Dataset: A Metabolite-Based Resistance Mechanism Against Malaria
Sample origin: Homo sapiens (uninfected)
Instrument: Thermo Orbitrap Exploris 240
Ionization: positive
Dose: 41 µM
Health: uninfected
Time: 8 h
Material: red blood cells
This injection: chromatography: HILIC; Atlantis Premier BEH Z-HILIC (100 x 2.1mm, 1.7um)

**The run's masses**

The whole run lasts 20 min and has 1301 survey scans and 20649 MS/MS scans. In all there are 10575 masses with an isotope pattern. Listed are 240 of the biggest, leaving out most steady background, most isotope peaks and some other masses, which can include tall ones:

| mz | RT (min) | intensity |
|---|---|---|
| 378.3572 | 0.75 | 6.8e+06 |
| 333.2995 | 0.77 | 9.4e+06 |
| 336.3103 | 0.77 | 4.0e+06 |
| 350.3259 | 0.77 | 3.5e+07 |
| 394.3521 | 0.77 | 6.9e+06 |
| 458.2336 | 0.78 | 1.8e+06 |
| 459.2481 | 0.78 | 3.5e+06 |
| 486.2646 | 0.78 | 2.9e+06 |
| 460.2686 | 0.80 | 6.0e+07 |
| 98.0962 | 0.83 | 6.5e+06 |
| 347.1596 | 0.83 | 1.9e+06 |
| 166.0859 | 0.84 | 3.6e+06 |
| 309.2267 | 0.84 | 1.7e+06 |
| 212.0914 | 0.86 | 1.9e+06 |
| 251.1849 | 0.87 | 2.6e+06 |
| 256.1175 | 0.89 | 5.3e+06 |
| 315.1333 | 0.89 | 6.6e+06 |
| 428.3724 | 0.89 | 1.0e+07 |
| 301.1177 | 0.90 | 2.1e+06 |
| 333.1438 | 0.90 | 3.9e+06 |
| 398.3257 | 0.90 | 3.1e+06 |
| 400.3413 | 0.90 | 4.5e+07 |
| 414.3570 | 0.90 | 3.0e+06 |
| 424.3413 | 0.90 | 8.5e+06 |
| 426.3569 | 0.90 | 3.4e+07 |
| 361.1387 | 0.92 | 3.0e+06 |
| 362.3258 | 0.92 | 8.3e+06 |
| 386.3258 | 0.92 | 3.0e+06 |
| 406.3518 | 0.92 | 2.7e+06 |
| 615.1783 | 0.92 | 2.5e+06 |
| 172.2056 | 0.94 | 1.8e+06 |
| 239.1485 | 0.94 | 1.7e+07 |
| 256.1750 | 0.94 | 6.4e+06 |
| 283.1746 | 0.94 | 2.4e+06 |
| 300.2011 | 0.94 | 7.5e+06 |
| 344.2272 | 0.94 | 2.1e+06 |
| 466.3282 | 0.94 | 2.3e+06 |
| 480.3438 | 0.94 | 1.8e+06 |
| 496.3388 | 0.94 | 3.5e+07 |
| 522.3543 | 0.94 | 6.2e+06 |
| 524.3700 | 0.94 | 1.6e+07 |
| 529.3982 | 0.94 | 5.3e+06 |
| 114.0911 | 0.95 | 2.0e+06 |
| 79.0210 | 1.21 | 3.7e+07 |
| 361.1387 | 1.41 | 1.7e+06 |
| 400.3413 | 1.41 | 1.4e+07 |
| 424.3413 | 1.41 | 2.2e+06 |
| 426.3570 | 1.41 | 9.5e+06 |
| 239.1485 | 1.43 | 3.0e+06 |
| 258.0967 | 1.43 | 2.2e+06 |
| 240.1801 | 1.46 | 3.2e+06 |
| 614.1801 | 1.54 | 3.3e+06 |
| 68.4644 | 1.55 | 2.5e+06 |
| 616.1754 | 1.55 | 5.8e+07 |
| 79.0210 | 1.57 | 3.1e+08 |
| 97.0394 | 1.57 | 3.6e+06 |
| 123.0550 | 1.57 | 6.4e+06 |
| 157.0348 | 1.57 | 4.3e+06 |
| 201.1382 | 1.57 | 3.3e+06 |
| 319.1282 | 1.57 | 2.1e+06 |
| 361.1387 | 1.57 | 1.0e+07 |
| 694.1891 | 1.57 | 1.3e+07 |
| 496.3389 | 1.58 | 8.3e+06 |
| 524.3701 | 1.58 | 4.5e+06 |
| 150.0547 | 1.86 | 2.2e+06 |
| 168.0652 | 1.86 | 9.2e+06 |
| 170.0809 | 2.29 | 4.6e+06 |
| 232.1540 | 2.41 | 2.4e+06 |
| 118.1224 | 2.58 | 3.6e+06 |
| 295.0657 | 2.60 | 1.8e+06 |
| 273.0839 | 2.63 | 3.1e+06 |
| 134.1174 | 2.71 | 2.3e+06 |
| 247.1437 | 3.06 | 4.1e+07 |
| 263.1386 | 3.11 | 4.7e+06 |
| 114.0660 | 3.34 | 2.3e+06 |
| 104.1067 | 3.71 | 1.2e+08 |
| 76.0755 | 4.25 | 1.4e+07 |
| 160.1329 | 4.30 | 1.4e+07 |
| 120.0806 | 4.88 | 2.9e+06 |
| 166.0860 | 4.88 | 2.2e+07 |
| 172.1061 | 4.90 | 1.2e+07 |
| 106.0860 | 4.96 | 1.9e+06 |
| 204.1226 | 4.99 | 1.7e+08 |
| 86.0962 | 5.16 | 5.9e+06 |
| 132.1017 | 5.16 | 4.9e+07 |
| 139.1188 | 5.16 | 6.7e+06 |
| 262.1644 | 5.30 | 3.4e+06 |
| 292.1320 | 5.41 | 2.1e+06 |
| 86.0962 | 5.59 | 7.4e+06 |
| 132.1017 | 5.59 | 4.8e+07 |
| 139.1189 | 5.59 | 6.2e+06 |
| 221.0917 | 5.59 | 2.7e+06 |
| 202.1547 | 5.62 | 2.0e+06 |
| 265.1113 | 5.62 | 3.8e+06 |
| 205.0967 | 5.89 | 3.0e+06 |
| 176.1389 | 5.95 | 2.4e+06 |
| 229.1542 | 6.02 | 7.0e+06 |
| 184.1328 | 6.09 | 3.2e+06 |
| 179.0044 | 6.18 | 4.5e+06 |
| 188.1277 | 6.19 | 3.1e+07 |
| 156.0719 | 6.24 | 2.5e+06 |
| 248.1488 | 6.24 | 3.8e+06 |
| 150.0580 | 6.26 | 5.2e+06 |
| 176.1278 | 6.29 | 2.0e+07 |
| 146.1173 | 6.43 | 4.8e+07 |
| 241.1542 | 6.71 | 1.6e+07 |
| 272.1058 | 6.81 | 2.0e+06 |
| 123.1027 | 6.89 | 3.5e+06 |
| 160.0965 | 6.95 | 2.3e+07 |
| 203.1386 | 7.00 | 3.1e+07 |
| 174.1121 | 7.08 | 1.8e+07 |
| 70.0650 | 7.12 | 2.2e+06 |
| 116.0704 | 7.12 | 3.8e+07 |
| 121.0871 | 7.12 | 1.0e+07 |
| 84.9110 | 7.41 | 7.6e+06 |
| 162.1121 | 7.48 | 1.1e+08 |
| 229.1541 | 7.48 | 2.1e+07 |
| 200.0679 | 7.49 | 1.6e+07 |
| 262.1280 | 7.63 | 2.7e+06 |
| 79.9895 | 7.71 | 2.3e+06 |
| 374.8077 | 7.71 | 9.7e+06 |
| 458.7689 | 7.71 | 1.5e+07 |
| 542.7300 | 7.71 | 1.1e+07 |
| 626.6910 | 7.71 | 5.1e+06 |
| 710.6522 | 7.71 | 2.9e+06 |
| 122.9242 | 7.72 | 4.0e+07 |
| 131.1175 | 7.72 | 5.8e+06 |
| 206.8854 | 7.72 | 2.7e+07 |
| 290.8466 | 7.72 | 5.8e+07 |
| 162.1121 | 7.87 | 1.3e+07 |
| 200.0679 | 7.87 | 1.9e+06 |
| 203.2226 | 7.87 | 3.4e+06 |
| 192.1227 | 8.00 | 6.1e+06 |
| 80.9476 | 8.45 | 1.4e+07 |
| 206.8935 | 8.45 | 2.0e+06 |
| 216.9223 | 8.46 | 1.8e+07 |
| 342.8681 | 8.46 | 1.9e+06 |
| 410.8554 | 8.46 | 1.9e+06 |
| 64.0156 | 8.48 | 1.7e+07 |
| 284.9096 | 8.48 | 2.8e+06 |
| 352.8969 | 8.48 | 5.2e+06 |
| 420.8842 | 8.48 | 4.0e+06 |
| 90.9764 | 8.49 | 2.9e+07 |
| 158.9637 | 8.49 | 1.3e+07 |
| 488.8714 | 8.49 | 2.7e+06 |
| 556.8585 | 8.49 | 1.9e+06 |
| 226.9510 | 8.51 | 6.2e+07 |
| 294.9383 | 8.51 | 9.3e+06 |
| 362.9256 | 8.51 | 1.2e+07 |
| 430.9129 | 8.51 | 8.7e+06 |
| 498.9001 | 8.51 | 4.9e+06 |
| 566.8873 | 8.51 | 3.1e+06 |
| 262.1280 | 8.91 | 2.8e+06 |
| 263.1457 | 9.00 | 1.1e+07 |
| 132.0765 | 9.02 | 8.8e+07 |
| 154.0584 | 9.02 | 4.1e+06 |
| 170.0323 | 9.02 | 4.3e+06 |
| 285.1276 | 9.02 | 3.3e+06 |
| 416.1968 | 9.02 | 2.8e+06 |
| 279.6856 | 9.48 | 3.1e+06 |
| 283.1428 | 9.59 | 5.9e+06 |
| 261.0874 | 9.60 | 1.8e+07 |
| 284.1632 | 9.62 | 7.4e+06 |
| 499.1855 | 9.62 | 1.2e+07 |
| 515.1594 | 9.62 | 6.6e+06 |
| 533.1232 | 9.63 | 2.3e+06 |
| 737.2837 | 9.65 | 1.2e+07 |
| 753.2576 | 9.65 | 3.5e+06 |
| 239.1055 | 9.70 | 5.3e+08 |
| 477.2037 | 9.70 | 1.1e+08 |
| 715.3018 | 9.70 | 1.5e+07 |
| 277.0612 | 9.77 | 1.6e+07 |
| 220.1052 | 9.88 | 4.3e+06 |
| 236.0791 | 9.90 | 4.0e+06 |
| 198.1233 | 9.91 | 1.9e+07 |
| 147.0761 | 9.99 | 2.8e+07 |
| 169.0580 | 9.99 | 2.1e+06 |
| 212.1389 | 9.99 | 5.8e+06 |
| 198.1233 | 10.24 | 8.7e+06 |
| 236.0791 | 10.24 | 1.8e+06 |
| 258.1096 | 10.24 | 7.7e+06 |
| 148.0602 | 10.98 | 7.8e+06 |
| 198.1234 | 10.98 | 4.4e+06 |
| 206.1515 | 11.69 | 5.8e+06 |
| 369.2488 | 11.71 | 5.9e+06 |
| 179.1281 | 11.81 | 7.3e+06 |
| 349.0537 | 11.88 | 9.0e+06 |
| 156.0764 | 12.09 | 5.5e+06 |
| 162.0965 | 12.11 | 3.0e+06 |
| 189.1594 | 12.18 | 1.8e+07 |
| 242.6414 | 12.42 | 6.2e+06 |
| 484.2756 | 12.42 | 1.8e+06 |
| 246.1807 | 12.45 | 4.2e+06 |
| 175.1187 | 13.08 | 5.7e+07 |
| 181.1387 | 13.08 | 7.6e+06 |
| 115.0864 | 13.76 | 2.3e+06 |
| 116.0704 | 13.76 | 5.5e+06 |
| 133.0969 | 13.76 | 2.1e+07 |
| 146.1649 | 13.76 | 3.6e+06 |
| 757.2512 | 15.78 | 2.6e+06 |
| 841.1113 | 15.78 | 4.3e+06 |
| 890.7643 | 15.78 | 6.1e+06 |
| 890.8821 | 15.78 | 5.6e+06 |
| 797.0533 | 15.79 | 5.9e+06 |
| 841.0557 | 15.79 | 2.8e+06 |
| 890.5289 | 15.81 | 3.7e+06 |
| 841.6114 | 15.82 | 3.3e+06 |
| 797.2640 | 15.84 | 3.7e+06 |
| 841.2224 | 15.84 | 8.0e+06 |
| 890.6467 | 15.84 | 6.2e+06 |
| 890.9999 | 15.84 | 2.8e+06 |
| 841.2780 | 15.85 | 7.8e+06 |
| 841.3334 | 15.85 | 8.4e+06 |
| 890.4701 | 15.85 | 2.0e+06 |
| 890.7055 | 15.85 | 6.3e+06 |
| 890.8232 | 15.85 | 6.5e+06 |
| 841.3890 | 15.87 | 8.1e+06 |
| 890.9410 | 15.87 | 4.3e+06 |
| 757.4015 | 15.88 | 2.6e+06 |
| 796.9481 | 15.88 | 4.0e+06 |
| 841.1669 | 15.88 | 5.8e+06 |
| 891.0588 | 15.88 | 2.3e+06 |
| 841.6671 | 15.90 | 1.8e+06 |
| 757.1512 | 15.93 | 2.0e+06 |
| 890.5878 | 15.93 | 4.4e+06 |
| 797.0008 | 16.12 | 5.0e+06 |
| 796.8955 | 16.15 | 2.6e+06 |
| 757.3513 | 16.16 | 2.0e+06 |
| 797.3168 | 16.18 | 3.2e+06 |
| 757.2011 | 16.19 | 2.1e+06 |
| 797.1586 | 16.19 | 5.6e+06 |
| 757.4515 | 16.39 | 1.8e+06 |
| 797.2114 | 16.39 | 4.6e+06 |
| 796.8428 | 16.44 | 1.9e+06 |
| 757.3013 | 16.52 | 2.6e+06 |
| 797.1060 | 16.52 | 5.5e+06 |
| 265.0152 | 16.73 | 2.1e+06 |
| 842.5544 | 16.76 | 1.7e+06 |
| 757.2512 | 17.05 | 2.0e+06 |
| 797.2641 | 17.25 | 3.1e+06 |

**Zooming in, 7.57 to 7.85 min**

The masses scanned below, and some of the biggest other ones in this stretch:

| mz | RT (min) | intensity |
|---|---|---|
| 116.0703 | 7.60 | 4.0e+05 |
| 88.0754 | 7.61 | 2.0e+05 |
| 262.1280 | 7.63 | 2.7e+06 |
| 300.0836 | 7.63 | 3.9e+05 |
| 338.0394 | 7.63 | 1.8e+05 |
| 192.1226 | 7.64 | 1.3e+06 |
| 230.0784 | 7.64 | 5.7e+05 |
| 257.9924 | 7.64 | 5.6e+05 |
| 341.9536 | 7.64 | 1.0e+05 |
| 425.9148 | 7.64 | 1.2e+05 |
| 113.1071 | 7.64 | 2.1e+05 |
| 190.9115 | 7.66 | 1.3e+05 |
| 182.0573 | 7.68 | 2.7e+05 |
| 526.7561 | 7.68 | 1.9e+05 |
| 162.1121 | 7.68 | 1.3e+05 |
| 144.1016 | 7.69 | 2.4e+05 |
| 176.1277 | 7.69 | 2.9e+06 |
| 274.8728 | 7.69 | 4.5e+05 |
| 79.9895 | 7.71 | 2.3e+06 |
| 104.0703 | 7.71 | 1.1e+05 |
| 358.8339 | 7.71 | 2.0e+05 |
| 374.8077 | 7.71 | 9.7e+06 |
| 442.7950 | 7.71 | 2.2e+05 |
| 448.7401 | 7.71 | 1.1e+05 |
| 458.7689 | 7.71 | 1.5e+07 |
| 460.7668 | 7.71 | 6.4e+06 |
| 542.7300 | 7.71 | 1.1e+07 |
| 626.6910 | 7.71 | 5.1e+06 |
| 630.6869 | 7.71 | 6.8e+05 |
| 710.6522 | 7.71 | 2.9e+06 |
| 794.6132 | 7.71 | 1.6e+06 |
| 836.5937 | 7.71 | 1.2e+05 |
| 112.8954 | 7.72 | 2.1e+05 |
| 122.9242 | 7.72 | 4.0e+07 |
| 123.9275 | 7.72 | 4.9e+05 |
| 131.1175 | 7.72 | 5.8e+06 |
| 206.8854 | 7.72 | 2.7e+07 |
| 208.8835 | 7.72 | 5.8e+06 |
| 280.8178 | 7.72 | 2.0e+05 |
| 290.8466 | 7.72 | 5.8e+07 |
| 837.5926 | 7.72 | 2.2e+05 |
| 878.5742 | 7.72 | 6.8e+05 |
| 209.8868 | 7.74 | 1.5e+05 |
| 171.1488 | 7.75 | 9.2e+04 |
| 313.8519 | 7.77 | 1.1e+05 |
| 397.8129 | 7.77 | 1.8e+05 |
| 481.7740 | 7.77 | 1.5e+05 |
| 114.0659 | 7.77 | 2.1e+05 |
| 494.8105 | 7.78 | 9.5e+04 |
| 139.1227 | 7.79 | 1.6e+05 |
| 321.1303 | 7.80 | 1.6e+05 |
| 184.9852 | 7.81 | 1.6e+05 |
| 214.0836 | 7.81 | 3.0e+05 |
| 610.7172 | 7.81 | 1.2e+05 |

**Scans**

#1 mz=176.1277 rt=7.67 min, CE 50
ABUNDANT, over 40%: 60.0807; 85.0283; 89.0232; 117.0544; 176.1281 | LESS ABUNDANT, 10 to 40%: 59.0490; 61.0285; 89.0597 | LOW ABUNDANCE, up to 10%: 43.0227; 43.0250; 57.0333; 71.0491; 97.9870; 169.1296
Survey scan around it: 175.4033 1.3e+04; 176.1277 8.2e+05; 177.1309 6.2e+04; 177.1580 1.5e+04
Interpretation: Ion formula C8H18NO3+; adduct and structure open.
Assigned peaks:
176.1281 = C8H18NO3+ (precursor)
117.0544 = C5H9O3+ (loss of C3H9N)
89.0597 = C4H9O2+ (loss of C4H9NO)
89.0232 = C3H5O3+ (loss of C5H13N)
85.0283 = C4H5O2+
71.0491 = C4H7O+
61.0285 = C2H5O2+
60.0807 = C3H10N+
59.0490 = C3H7O+
57.0333 = C3H5O+

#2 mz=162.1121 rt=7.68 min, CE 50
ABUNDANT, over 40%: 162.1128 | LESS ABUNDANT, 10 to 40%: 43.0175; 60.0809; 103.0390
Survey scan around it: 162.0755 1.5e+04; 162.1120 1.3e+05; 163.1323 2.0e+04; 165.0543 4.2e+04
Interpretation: Ion formula C7H16NO3+; adduct and structure open.
Assigned peaks:
162.1128 = C7H16NO3+ (precursor)
103.0390 = C4H7O3+ (loss of C3H9N)
60.0809 = C3H10N+
43.0175 = C2H3O+

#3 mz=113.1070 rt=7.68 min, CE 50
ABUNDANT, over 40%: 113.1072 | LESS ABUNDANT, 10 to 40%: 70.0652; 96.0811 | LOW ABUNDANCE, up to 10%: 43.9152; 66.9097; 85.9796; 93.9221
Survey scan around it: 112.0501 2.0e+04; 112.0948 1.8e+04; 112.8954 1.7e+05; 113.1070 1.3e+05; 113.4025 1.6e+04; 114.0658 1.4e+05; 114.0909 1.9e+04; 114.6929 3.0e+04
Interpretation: Ion formula C6H13N2+; adduct and structure open.
Assigned peaks:
113.1072 = C6H13N2+ (precursor)
96.0811 = C6H10N+ (loss of NH3)
70.0652 = C4H8N+ (loss of C2H5N)

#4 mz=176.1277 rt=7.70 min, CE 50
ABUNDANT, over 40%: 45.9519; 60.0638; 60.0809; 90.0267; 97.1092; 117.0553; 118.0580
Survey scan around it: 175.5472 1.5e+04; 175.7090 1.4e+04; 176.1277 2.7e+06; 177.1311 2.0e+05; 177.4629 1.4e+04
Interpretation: Ion formula C8H18NO3+; adduct and structure open. Some main peaks are unassigned, so the spectrum may be mixed.

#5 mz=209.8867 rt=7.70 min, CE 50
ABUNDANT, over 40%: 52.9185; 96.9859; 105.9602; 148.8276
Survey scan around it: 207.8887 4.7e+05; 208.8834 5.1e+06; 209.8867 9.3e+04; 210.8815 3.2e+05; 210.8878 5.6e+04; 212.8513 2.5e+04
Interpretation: Likely inorganic or metal-containing ion.

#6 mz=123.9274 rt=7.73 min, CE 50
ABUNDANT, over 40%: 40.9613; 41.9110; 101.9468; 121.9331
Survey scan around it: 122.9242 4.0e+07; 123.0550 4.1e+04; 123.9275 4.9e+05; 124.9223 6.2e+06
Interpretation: Likely inorganic or metal-containing ion.

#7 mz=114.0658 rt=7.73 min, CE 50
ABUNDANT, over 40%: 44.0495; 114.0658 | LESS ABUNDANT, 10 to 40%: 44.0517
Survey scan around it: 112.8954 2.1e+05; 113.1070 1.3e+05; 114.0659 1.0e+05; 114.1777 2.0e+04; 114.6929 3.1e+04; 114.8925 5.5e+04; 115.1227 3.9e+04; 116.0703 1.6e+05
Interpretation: Tentative composition C4H8N3O+.
Assigned peaks:
114.0658 = C4H8N3O+ (precursor)
44.0495 = C2H6N+ (loss of C2H2N2O)

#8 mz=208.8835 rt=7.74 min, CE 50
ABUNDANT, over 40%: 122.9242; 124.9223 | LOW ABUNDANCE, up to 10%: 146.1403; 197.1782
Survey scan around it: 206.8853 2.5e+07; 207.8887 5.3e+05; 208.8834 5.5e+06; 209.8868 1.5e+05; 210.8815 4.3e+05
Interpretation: Likely inorganic or metal-containing ion.

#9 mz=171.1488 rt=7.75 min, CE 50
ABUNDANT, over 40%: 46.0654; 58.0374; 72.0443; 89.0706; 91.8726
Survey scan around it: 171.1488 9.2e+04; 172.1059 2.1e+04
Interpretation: C9H19N2O+; most likely C9H18N2O as [M+H]+. No structure assigned. Class: Organic carbonic acids and derivatives.
Possible structures for C9H18N2O [M+H]+ (probability):
3-Cyclohexyl-1,1-dimethylurea, CN(C)C(=O)NC1CCCCC1 0.15
not listed 0.85
Assigned peaks:
89.0706 = C3H9N2O+ (loss of C6H10)
72.0443 = C3H6NO+ (loss of C6H13N)
46.0654 = C2H8N+

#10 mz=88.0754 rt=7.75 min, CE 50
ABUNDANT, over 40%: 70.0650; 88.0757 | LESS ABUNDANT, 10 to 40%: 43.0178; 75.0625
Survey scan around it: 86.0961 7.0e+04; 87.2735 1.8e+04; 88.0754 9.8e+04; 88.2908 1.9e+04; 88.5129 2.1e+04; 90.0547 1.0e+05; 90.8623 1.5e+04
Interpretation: Ion formula C4H10NO+; adduct and structure open. May be an in-source fragment.
Assigned peaks:
88.0757 = C4H10NO+ (precursor)
70.0650 = C4H8N+ (loss of H2O)
43.0178 = C2H3O+ (loss of C2H7N)

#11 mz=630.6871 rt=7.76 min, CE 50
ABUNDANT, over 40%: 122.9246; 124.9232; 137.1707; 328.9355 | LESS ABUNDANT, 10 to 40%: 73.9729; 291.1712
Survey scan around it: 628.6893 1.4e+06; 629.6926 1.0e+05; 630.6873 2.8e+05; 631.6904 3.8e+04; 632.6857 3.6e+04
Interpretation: Likely inorganic or metal-containing ion.

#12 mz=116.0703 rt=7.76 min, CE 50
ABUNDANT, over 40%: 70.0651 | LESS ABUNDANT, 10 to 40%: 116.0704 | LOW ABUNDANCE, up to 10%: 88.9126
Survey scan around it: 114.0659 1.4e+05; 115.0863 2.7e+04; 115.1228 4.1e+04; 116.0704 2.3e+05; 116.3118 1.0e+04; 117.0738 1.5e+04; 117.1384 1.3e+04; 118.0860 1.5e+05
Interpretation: C5H10NO2+; most likely C5H9NO2 as [M+H]+. No structure assigned. Class: Carboxylic acids and derivatives. A better scan would help confirm this.
Possible structures for C5H9NO2 [M+H]+ (probability):
Proline, O=C(O)C1CCCN1 0.32
not listed 0.68
Assigned peaks:
116.0704 = C5H10NO2+ (precursor)
70.0651 = C4H8N+ (loss of CH2O2)

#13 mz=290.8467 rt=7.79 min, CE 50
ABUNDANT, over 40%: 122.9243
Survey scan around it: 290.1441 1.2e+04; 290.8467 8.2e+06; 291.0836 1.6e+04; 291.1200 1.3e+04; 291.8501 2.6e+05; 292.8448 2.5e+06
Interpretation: Likely inorganic or metal-containing ion.

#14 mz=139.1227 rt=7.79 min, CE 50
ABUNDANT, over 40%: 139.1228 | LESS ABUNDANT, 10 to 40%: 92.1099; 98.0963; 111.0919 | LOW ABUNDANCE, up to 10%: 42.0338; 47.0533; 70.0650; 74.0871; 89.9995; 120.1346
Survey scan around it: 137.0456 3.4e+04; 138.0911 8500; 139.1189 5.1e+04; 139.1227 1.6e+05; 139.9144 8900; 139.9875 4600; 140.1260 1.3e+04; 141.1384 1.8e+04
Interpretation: Ion formula C8H15N2+; adduct and structure open. A better scan would help confirm this.

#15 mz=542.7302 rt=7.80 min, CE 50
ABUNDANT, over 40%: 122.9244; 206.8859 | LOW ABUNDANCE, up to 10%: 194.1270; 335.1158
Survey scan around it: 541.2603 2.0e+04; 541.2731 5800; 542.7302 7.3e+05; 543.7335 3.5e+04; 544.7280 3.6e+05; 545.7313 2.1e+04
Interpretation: Likely inorganic or metal-containing ion.

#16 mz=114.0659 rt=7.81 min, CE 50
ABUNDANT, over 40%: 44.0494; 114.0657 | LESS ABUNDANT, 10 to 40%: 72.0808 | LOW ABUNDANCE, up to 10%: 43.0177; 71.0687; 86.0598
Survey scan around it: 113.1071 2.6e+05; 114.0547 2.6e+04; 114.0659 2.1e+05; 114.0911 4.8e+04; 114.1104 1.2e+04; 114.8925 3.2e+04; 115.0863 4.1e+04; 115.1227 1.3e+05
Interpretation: Likely Creatinine, CN1CC(=O)NC1=N (C4H7N3O, [M+H]+). Class: Carboxylic acids and derivatives.
Possible structures for C4H7N3O [M+H]+ (probability):
Creatinine, CN1CC(=O)NC1=N 0.87
not listed 0.13
Assigned peaks:
114.0657 = C4H8N3O+ (precursor)
44.0494 = C2H6N+ (loss of C2H2N2O)
43.0177 = C2H3O+ (loss of C2H5N3)

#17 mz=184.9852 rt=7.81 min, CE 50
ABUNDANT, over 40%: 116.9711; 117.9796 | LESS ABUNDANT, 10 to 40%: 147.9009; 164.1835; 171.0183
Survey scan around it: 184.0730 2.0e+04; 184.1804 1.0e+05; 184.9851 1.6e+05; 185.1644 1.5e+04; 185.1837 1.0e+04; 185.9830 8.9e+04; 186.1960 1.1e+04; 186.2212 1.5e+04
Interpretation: Likely inorganic or metal-containing ion.

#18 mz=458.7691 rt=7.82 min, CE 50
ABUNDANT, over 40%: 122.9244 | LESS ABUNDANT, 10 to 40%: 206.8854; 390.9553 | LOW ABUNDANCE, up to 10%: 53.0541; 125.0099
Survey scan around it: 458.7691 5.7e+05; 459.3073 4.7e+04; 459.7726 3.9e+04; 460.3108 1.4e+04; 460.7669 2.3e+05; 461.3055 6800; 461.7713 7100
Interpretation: Likely inorganic or metal-containing ion.

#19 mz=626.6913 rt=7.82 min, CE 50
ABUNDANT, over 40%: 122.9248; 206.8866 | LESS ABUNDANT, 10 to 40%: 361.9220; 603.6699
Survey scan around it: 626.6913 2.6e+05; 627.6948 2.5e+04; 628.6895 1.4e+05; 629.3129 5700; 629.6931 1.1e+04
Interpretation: Likely inorganic or metal-containing ion.

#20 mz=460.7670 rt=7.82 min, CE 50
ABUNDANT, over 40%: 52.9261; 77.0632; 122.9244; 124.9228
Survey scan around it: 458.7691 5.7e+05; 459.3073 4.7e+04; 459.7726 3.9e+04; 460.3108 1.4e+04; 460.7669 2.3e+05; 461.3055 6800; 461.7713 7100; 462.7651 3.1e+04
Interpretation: Likely inorganic or metal-containing ion.

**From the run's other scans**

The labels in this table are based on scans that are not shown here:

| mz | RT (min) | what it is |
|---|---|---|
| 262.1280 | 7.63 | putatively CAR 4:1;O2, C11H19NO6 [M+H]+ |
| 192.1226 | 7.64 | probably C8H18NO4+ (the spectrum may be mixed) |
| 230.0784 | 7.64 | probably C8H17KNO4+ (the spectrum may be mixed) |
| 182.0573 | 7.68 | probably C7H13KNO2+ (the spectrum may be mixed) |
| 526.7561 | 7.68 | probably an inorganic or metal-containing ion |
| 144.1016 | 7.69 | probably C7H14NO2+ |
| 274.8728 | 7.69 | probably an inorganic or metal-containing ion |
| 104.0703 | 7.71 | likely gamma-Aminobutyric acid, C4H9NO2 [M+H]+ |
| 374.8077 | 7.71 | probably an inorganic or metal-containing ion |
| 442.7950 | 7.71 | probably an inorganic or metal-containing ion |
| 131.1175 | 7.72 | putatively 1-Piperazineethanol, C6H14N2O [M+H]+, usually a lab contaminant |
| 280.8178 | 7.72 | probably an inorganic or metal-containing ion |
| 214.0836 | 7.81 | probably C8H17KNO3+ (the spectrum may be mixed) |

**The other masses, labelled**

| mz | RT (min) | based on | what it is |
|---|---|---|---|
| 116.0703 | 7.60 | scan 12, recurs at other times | probably C5H9NO2 [M+H]+ (perhaps background, or a peak's tail) |
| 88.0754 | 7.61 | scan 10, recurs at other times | C4H10NO+ (perhaps background, or a peak's tail) |
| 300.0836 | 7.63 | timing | probably [M+K]+ of the molecule that gives 262.1280 (putatively CAR 4:1;O2) |
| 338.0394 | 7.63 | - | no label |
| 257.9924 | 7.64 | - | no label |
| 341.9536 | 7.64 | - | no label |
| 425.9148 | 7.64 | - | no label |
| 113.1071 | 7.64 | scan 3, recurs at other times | C6H13N2+ (perhaps background, or a peak's tail) |
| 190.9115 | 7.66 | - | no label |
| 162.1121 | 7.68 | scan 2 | C7H16NO3+ |
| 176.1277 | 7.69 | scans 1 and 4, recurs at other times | C8H18NO3+ (perhaps background, or a peak's tail) |
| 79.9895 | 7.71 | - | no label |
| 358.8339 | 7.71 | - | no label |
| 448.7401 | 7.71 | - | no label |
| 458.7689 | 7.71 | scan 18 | probably an inorganic or metal-containing ion |
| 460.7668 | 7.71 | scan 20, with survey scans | probably an isotope peak of 458.7689 |
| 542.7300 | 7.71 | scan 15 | probably an inorganic or metal-containing ion |
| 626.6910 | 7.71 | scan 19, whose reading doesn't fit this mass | no label |
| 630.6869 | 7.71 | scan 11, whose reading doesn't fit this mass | no label |
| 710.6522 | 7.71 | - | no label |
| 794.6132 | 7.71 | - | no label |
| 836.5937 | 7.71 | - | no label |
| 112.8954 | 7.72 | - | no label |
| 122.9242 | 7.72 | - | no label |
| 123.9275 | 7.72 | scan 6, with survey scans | probably an isotope peak of 122.9242 |
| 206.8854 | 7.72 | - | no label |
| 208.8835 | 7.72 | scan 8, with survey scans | probably an isotope peak of 206.8854 |
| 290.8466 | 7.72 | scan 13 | probably an inorganic or metal-containing ion |
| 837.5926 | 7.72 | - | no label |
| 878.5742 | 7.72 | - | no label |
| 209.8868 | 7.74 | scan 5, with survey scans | probably an isotope peak of 206.8854 |
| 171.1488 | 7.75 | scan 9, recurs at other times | probably C9H18N2O [M+H]+ (perhaps background, or a peak's tail) |
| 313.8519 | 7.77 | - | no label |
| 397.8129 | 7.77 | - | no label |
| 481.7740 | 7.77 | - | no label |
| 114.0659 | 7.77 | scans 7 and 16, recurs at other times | likely Creatinine, C4H7N3O [M+H]+ (perhaps background, or a peak's tail) |
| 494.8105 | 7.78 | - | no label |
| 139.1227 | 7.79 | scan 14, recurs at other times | probably C8H15N2+ (perhaps background, or a peak's tail) |
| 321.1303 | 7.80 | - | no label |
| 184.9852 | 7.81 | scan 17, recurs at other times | probably an inorganic or metal-containing ion (perhaps background, or a peak's tail) |
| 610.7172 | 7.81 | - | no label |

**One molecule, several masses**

- At 7.63 min, 2 masses probably come from one molecule, putatively CAR 4:1;O2 (C11H19NO6): 262.1280 [M+H]+ and 300.0836 [M+K]+.